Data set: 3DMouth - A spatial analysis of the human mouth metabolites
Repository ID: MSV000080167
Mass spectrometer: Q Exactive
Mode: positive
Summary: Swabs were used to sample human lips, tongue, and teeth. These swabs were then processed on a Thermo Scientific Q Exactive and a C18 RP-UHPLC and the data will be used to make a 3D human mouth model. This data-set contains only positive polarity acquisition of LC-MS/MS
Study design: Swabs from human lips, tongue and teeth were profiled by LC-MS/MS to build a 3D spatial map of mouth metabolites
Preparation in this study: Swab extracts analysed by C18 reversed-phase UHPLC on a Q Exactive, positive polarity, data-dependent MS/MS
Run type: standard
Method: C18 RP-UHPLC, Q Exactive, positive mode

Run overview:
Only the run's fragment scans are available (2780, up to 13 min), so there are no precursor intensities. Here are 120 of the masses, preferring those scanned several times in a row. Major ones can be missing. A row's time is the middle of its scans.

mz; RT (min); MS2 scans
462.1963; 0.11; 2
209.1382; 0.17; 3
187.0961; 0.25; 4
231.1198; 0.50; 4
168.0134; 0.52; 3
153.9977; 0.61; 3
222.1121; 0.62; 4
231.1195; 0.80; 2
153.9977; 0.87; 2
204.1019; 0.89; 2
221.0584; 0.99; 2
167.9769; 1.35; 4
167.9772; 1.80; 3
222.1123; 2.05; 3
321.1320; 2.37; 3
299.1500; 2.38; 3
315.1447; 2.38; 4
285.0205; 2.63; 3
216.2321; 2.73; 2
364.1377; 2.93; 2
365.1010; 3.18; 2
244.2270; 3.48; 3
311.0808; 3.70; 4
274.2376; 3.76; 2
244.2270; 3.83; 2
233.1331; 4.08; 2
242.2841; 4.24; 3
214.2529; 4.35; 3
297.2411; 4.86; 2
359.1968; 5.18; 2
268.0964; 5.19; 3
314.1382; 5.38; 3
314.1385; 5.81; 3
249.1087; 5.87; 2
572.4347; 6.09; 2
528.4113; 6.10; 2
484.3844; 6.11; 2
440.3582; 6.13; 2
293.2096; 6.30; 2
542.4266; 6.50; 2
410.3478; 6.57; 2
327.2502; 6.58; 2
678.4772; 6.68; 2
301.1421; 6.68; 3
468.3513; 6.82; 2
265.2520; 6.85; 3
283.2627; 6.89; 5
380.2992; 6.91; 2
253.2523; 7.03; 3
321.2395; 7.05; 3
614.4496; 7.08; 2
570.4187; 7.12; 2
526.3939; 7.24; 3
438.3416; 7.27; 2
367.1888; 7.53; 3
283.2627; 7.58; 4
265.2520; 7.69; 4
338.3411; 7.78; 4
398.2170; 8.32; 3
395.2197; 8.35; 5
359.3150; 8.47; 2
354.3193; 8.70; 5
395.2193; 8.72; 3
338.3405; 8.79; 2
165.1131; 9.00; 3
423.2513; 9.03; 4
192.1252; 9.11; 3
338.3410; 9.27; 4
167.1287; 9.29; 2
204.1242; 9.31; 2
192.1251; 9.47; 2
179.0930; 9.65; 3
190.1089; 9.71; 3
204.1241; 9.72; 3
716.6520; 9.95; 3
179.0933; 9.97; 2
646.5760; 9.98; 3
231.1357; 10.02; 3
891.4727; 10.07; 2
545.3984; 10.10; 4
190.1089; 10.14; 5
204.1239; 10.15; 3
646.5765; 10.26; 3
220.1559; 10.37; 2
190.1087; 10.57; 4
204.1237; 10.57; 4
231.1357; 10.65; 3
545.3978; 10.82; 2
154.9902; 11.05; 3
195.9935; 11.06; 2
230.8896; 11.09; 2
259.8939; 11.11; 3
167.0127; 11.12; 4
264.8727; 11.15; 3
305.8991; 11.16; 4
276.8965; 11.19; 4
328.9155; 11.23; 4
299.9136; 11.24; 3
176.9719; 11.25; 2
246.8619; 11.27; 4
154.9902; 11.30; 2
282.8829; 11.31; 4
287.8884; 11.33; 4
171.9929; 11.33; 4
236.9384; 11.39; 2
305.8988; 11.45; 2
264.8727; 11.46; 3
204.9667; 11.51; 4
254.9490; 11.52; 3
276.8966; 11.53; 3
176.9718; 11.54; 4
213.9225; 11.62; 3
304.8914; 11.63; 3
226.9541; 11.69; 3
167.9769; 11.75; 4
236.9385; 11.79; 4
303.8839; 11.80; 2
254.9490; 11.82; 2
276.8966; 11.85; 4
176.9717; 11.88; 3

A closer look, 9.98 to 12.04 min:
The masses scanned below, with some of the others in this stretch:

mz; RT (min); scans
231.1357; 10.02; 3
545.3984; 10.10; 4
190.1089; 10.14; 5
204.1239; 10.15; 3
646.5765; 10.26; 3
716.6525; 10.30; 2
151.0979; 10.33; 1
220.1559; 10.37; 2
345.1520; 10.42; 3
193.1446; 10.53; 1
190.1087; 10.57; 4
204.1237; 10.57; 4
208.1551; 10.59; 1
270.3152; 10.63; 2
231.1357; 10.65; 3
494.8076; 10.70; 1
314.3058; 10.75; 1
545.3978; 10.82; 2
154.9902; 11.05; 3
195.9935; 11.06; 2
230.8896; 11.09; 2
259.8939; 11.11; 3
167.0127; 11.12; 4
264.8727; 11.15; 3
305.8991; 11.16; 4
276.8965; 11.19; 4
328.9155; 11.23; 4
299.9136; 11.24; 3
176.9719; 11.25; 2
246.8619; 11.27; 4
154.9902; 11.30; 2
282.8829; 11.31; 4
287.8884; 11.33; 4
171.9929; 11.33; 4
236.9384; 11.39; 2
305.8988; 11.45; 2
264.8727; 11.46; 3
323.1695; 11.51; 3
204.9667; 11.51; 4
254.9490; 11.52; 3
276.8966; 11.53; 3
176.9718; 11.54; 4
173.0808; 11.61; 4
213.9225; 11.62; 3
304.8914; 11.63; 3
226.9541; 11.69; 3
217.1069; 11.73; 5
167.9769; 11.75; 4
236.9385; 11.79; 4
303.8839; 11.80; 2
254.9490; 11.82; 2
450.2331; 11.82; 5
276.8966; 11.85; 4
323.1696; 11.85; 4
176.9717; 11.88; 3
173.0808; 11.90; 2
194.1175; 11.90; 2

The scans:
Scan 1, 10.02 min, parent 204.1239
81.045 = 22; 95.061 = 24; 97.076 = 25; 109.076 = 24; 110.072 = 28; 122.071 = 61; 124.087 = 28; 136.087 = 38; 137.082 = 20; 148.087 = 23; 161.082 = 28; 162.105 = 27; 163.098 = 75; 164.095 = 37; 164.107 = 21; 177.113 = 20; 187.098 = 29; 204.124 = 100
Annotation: Composition C10H14N5+; not identified further.
Peak formulas, by exact mass:
- m/z 81.045 C4H5N2+ (loss of C6H9N3)
- m/z 95.061 C5H7N2+ (loss of C5H7N3)
- m/z 97.076 C5H9N2+ (loss of C5H5N3)
- m/z 109.076 C6H9N2+ (loss of C4H5N3)
- m/z 110.072 C5H8N3+ (loss of C5H6N2)
- m/z 122.071 C6H8N3+ (loss of C4H6N2)
- m/z 124.087 C6H10N3+ (loss of C4H4N2)
- m/z 136.087 C7H10N3+ (loss of C3H4N2)
- m/z 137.082 C6H9N4+ (loss of C4H5N)
- m/z 148.087 C8H10N3+ (loss of C2H4N2)
- m/z 161.082 C8H9N4+ (loss of C2H5N)
- m/z 162.105 C9H12N3+ (loss of CH2N2)
- m/z 163.098 C8H11N4+ (loss of C2H3N)
- m/z 164.095 C7H10N5+ (loss of C3H4)
- m/z 187.098 C10H11N4+ (loss of NH3)
- m/z 204.124 C10H14N5+ precursor

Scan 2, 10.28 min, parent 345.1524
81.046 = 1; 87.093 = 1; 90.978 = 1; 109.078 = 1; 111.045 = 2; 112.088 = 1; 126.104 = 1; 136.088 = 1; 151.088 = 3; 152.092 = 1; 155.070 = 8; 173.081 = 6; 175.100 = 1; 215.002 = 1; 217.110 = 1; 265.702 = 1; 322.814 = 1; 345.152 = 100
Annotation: Composition C14H26NaO8+; not identified further. Class: Fatty Acyls. Another ion of the same compound would help confirm this.
Peak formulas, by exact mass:
- m/z 111.045 C6H7O2+
- m/z 173.081 C8H13O4+ (loss of C6H13NaO4)
- m/z 217.110 C10H17O5+ (loss of C4H9NaO3)
- m/z 345.152 C14H26NaO8+ precursor

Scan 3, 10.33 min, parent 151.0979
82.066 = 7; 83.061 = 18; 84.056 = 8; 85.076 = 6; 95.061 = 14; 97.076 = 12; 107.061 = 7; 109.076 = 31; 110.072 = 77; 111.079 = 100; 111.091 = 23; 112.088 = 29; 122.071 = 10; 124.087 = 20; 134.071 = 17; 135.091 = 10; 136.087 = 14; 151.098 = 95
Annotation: Composition C7H11N4+; not identified further.
Peak formulas, by exact mass:
- m/z 82.066 C5H8N+ (loss of C2H3N3)
- m/z 83.061 C4H7N2+ (loss of C3H4N2)
- m/z 84.056 C3H6N3+ (loss of C4H5N)
- m/z 85.076 C4H9N2+ (loss of C3H2N2)
- m/z 95.061 C5H7N2+ (loss of C2H4N2)
- m/z 97.076 C5H9N2+ (loss of C2H2N2)
- m/z 107.061 C6H7N2+ (loss of CH4N2)
- m/z 109.076 C6H9N2+ (loss of CH2N2)
- m/z 110.072 C5H8N3+ (loss of C2H3N)
- m/z 111.091 C6H11N2+ (loss of CN2)
- m/z 112.088 C5H10N3+ (loss of C2HN)
- m/z 122.071 C6H8N3+ (loss of CH3N)
- m/z 124.087 C6H10N3+ (loss of HCN)
- m/z 134.071 C7H8N3+ (loss of NH3)
- m/z 151.098 C7H11N4+ precursor

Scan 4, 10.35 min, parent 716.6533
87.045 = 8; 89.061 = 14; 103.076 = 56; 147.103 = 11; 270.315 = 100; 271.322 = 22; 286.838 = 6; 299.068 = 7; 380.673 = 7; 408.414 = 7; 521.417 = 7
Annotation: Small ions: 89.061 C4H9O2+, 87.045 C4H7O2+. Tentative formulas, best first: C46H86NO4+, score 0.48.

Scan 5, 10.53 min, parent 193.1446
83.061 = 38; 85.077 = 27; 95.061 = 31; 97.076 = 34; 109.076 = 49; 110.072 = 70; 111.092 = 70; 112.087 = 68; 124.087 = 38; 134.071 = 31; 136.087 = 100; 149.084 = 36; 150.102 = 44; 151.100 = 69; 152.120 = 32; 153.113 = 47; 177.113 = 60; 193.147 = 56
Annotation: Tentative composition C10H17N4+. This scan alone may not settle the call.
Peak formulas, by exact mass:
- m/z 83.061 C4H7N2+ (loss of C6H10N2)
- m/z 85.077 C4H9N2+ (loss of C6H8N2)
- m/z 95.061 C5H7N2+ (loss of C5H10N2)
- m/z 97.076 C5H9N2+ (loss of C5H8N2)
- m/z 109.076 C6H9N2+ (loss of C4H8N2)
- m/z 110.072 C5H8N3+ (loss of C5H9N)
- m/z 111.092 C6H11N2+ (loss of C4H6N2)
- m/z 112.087 C5H10N3+ (loss of C5H7N)
- m/z 124.087 C6H10N3+ (loss of C4H7N)
- m/z 134.071 C7H8N3+ (loss of C3H9N)
- m/z 136.087 C7H10N3+ (loss of C3H7N)
- m/z 149.084 C7H9N4+ (loss of C3H8)
- m/z 150.102 C8H12N3+ (loss of C2H5N)
- m/z 151.100 C7H11N4+ (loss of C3H6)
- m/z 152.120 C8H14N3+ (loss of C2H3N)
- m/z 153.113 C7H13N4+ (loss of C3H4)
- m/z 193.147 C10H17N4+ precursor

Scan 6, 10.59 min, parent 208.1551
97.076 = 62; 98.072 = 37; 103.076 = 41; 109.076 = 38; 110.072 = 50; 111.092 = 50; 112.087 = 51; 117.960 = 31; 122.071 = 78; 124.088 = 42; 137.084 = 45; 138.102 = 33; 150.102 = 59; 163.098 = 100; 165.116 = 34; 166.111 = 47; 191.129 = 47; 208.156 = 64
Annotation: Tentative composition C10H18N5+.
Peak formulas, by exact mass:
- m/z 97.076 C5H9N2+ (loss of C5H9N3)
- m/z 98.072 C4H8N3+ (loss of C6H10N2)
- m/z 109.076 C6H9N2+ (loss of C4H9N3)
- m/z 110.072 C5H8N3+ (loss of C5H10N2)
- m/z 111.092 C6H11N2+ (loss of C4H7N3)
- m/z 112.087 C5H10N3+ (loss of C5H8N2)
- m/z 122.071 C6H8N3+ (loss of C4H10N2)
- m/z 124.088 C6H10N3+ (loss of C4H8N2)
- m/z 137.084 C6H9N4+ (loss of C4H9N)
- m/z 138.102 C7H12N3+ (loss of C3H6N2)
- m/z 150.102 C8H12N3+ (loss of C2H6N2)
- m/z 163.098 C8H11N4+ (loss of C2H7N)
- m/z 165.116 C8H13N4+ (loss of C2H5N)
- m/z 166.111 C7H12N5+ (loss of C3H6)
- m/z 191.129 C10H15N4+ (loss of NH3)
- m/z 208.156 C10H18N5+ precursor

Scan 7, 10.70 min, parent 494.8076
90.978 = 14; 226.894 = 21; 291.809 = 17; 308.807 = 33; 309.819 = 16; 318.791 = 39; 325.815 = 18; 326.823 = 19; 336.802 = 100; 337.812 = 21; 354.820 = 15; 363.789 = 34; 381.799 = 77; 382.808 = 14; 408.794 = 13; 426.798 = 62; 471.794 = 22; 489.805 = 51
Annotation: Reads as inorganic or metal-containing ion.

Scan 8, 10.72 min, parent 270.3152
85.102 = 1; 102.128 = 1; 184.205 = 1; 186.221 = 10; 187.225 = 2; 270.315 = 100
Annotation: Composition C18H40N+; not identified further. Class: Organonitrogen compounds.
Peak formulas, by exact mass:
- m/z 85.102 C6H13+ (loss of C12H27N)
- m/z 102.128 C6H16N+ (loss of C12H24)
- m/z 184.205 C12H26N+ (loss of C6H14)
- m/z 186.221 C12H28N+ (loss of C6H12)
- m/z 270.315 C18H40N+ precursor

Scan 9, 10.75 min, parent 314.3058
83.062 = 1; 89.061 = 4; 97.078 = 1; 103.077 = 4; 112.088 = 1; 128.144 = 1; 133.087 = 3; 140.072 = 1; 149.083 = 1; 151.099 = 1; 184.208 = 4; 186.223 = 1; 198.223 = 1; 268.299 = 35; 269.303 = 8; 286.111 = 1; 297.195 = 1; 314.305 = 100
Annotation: Likely formula C19H39NO2 ([M+H]+, ion C19H40NO2+).
Peak formulas, by exact mass:
- m/z 103.077 C5H11O2+
- m/z 184.208 C12H26N+ (loss of C7H14O2)
- m/z 268.299 C18H38N+ (loss of CH2O2)
- m/z 314.305 C19H40NO2+ precursor
Chance of each structure for C19H39NO2 [M+H]+:
- CCCCCCCCCCCCCNC(C(=O)O)C(C)CC, p=13%
- CCCCCCCCCCCCNC(CCCCC)C(=O)O (in silico), p=4%
- CCCCCCCCCCCC(NCCCCCC)C(=O)O (in silico), p=4%
- 2-(heptadecylamino)acetic acid, CCCCCCCCCCCCCCCCCNCC(=O)O, p=3%
- something else, p=76%

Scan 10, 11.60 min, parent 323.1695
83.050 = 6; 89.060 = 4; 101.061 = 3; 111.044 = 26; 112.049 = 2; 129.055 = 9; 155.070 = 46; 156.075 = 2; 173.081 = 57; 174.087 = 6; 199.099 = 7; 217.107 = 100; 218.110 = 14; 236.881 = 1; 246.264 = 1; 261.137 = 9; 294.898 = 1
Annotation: Composition C14H27O8+; not identified further. Class: Fatty Acyls.
Peak formulas, by exact mass:
- m/z 83.050 C5H7O+
- m/z 111.044 C6H7O2+
- m/z 129.055 C6H9O3+ (loss of C8H18O5)
- m/z 173.081 C8H13O4+ (loss of C6H14O4)
- m/z 217.107 C10H17O5+ (loss of C4H10O3)
- m/z 261.137 C12H21O6+ (loss of C2H6O2)

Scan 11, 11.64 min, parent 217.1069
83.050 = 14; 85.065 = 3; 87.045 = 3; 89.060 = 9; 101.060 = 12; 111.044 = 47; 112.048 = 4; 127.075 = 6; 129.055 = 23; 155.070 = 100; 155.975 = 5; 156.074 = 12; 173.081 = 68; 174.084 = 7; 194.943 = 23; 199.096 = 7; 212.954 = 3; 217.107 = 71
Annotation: Composition C10H17O5+; not identified further.
Peak formulas, by exact mass:
- m/z 83.050 C5H7O+ (loss of C5H10O4)
- m/z 89.060 C4H9O2+ (loss of C6H8O3)
- m/z 101.060 C5H9O2+ (loss of C5H8O3)
- m/z 111.044 C6H7O2+ (loss of C4H10O3)
- m/z 127.075 C7H11O2+ (loss of C3H6O3)
- m/z 129.055 C6H9O3+ (loss of C4H8O2)
- m/z 173.081 C8H13O4+ (loss of C2H4O)
- m/z 199.096 C10H15O4+ (loss of H2O)
- m/z 217.107 C10H17O5+ precursor

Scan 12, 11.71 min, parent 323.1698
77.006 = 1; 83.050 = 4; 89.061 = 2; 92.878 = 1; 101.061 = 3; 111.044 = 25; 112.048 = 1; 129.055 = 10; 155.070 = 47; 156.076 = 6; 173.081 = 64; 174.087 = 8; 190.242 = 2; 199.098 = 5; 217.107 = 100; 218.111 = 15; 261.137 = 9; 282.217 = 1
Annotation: Composition C14H27O8+; not identified further. Class: Fatty Acyls.
Peak formulas, by exact mass:
- m/z 111.044 C6H7O2+
- m/z 129.055 C6H9O3+ (loss of C8H18O5)
- m/z 173.081 C8H13O4+ (loss of C6H14O4)
- m/z 217.107 C10H17O5+ (loss of C4H10O3)
- m/z 261.137 C12H21O6+ (loss of C2H6O2)

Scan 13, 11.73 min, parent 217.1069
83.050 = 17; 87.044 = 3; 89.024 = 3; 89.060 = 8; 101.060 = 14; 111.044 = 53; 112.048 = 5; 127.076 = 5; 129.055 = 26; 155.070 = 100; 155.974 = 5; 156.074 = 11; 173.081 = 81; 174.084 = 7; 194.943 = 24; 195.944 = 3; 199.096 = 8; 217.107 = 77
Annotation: Composition C10H17O5+; not identified further.
Peak formulas, by exact mass:
- m/z 83.050 C5H7O+ (loss of C5H10O4)
- m/z 89.060 C4H9O2+ (loss of C6H8O3)
- m/z 101.060 C5H9O2+ (loss of C5H8O3)
- m/z 111.044 C6H7O2+ (loss of C4H10O3)
- m/z 127.076 C7H11O2+ (loss of C3H6O3)
- m/z 129.055 C6H9O3+ (loss of C4H8O2)
- m/z 173.081 C8H13O4+ (loss of C2H4O)
- m/z 199.096 C10H15O4+ (loss of H2O)
- m/z 217.107 C10H17O5+ precursor

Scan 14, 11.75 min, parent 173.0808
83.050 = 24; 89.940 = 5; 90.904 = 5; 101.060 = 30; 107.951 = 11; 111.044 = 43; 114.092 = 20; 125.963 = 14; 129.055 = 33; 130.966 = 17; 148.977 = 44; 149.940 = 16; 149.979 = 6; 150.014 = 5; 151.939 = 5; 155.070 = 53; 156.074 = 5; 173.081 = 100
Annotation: Composition C8H13O4+; not identified further. May be an in-source fragment.
Peak formulas, by exact mass:
- m/z 83.050 C5H7O+ (loss of C3H6O3)
- m/z 101.060 C5H9O2+ (loss of C3H4O2)
- m/z 111.044 C6H7O2+ (loss of C2H6O2)
- m/z 129.055 C6H9O3+ (loss of C2H4O)
- m/z 173.081 C8H13O4+ precursor

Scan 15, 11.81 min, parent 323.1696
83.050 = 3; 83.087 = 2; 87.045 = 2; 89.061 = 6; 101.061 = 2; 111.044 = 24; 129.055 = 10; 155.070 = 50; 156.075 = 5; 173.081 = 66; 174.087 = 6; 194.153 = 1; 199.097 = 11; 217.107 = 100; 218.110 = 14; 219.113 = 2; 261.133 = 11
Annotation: Composition C14H27O8+; not identified further. Class: Fatty Acyls.
Peak formulas, by exact mass:
- m/z 89.061 C4H9O2+
- m/z 111.044 C6H7O2+
- m/z 129.055 C6H9O3+ (loss of C8H18O5)
- m/z 173.081 C8H13O4+ (loss of C6H14O4)
- m/z 217.107 C10H17O5+ (loss of C4H10O3)
- m/z 261.133 C12H21O6+ (loss of C2H6O2)

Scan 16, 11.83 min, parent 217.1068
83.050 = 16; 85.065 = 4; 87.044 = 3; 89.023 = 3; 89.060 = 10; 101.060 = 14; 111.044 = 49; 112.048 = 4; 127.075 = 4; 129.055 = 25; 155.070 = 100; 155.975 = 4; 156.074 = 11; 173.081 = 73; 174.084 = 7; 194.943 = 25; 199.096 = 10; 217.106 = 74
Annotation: Composition C10H17O5+; not identified further.
Peak formulas, by exact mass:
- m/z 83.050 C5H7O+ (loss of C5H10O4)
- m/z 89.060 C4H9O2+ (loss of C6H8O3)
- m/z 101.060 C5H9O2+ (loss of C5H8O3)
- m/z 111.044 C6H7O2+ (loss of C4H10O3)
- m/z 127.075 C7H11O2+ (loss of C3H6O3)
- m/z 129.055 C6H9O3+ (loss of C4H8O2)
- m/z 173.081 C8H13O4+ (loss of C2H4O)
- m/z 199.096 C10H15O4+ (loss of H2O)
- m/z 217.106 C10H17O5+ precursor

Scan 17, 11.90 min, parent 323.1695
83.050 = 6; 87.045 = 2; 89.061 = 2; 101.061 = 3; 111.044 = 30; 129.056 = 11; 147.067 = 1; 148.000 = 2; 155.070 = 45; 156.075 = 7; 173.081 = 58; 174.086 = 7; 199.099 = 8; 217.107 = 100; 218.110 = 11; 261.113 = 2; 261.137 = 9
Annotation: Composition C14H27O8+; not identified further. Class: Fatty Acyls.
Peak formulas, by exact mass:
- m/z 83.050 C5H7O+
- m/z 111.044 C6H7O2+
- m/z 129.056 C6H9O3+ (loss of C8H18O5)
- m/z 173.081 C8H13O4+ (loss of C6H14O4)
- m/z 217.107 C10H17O5+ (loss of C4H10O3)
- m/z 261.137 C12H21O6+ (loss of C2H6O2)

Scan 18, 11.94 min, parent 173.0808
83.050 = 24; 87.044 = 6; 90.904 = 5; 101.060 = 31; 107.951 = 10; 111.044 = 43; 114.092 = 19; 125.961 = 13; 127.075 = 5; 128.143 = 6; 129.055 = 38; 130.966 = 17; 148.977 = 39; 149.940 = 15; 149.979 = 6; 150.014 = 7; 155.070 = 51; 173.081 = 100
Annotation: Composition C8H13O4+; not identified further. May be an in-source fragment.
Peak formulas, by exact mass:
- m/z 83.050 C5H7O+ (loss of C3H6O3)
- m/z 87.044 C4H7O2+ (loss of C4H6O2)
- m/z 101.060 C5H9O2+ (loss of C3H4O2)
- m/z 111.044 C6H7O2+ (loss of C2H6O2)
- m/z 127.075 C7H11O2+ (loss of CH2O2)
- m/z 129.055 C6H9O3+ (loss of C2H4O)
- m/z 173.081 C8H13O4+ precursor

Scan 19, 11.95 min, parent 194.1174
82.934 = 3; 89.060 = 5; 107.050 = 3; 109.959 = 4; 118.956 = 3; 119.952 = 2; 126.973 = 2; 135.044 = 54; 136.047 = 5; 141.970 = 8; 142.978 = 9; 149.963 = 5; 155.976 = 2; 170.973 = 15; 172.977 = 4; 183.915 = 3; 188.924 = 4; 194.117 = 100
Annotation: Composition C11H16NO2+; not identified further.
Peak formulas, by exact mass:
- m/z 107.050 C7H7O+ (loss of C4H9NO)
- m/z 135.044 C8H7O2+ (loss of C3H9N)
- m/z 194.117 C11H16NO2+ precursor

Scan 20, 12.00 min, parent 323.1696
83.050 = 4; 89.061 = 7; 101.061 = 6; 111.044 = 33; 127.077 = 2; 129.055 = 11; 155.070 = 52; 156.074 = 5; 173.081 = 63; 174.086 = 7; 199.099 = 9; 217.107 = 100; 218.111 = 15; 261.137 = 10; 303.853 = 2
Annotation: Composition C14H27O8+; not identified further. Class: Fatty Acyls.
Peak formulas, by exact mass:
- m/z 89.061 C4H9O2+
- m/z 101.061 C5H9O2+
- m/z 111.044 C6H7O2+
- m/z 129.055 C6H9O3+ (loss of C8H18O5)
- m/z 173.081 C8H13O4+ (loss of C6H14O4)
- m/z 217.107 C10H17O5+ (loss of C4H10O3)
- m/z 261.137 C12H21O6+ (loss of C2H6O2)

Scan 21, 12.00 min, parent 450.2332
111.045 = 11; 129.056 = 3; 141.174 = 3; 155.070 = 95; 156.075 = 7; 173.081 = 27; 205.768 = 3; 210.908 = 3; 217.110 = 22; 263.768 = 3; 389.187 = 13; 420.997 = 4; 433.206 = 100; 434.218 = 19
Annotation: Composition C20H36NO10+; not identified further. Class: Carboxylic acids and derivatives.
Peak formulas, by exact mass:
- m/z 111.045 C6H7O2+
- m/z 173.081 C8H13O4+
- m/z 433.206 C20H33O10+ (loss of NH3)

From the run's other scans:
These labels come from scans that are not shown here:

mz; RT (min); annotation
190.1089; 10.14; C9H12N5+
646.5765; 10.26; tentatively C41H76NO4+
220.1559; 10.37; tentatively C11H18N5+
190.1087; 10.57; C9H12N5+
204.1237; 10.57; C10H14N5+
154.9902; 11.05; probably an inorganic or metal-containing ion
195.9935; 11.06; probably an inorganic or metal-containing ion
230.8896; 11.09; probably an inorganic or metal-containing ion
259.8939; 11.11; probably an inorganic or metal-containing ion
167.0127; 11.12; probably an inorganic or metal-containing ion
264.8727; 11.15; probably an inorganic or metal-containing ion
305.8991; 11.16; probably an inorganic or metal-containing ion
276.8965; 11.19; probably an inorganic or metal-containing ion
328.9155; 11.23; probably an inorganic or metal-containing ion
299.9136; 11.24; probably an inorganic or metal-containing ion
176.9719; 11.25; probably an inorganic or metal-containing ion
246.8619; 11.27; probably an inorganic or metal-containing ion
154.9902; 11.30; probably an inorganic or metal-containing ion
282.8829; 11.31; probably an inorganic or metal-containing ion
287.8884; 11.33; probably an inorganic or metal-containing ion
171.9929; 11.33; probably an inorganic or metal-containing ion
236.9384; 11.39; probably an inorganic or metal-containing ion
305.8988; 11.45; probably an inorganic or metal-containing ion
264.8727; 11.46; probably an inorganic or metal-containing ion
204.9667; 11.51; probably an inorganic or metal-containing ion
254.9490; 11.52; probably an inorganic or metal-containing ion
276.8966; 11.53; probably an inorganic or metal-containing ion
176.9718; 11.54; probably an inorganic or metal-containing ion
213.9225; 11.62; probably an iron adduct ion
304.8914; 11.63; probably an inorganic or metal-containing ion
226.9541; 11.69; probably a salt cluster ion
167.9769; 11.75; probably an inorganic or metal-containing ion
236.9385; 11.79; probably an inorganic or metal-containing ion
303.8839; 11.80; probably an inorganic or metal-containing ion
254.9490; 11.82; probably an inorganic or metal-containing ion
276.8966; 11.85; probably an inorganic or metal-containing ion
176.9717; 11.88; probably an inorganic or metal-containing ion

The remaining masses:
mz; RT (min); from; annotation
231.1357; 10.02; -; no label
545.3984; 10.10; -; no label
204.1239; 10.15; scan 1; C10H14N5+
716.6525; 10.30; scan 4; no label
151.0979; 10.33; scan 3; C7H11N4+
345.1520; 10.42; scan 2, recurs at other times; probably C14H26NaO8+ (perhaps background, or a peak's tail)
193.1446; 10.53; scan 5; tentatively C10H17N4+
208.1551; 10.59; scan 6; tentatively C10H18N5+
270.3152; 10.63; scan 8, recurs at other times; C18H40N+ (perhaps background, or a peak's tail)
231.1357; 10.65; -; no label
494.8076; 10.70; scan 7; probably an inorganic or metal-containing ion
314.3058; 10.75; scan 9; probably C19H39NO2 [M+H]+
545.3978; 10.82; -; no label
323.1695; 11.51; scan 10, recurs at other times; C14H27O8+ (perhaps background, or a peak's tail)
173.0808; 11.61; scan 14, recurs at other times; C8H13O4+ (perhaps background, or a peak's tail)
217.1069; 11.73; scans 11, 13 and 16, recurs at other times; C10H17O5+ (perhaps background, or a peak's tail)
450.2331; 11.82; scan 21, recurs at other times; C20H36NO10+ (perhaps background, or a peak's tail)
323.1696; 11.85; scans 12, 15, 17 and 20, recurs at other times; C14H27O8+ (perhaps background, or a peak's tail)
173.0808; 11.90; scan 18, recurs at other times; C8H13O4+ (perhaps background, or a peak's tail)
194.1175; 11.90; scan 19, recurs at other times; C11H16NO2+ (perhaps background, or a peak's tail)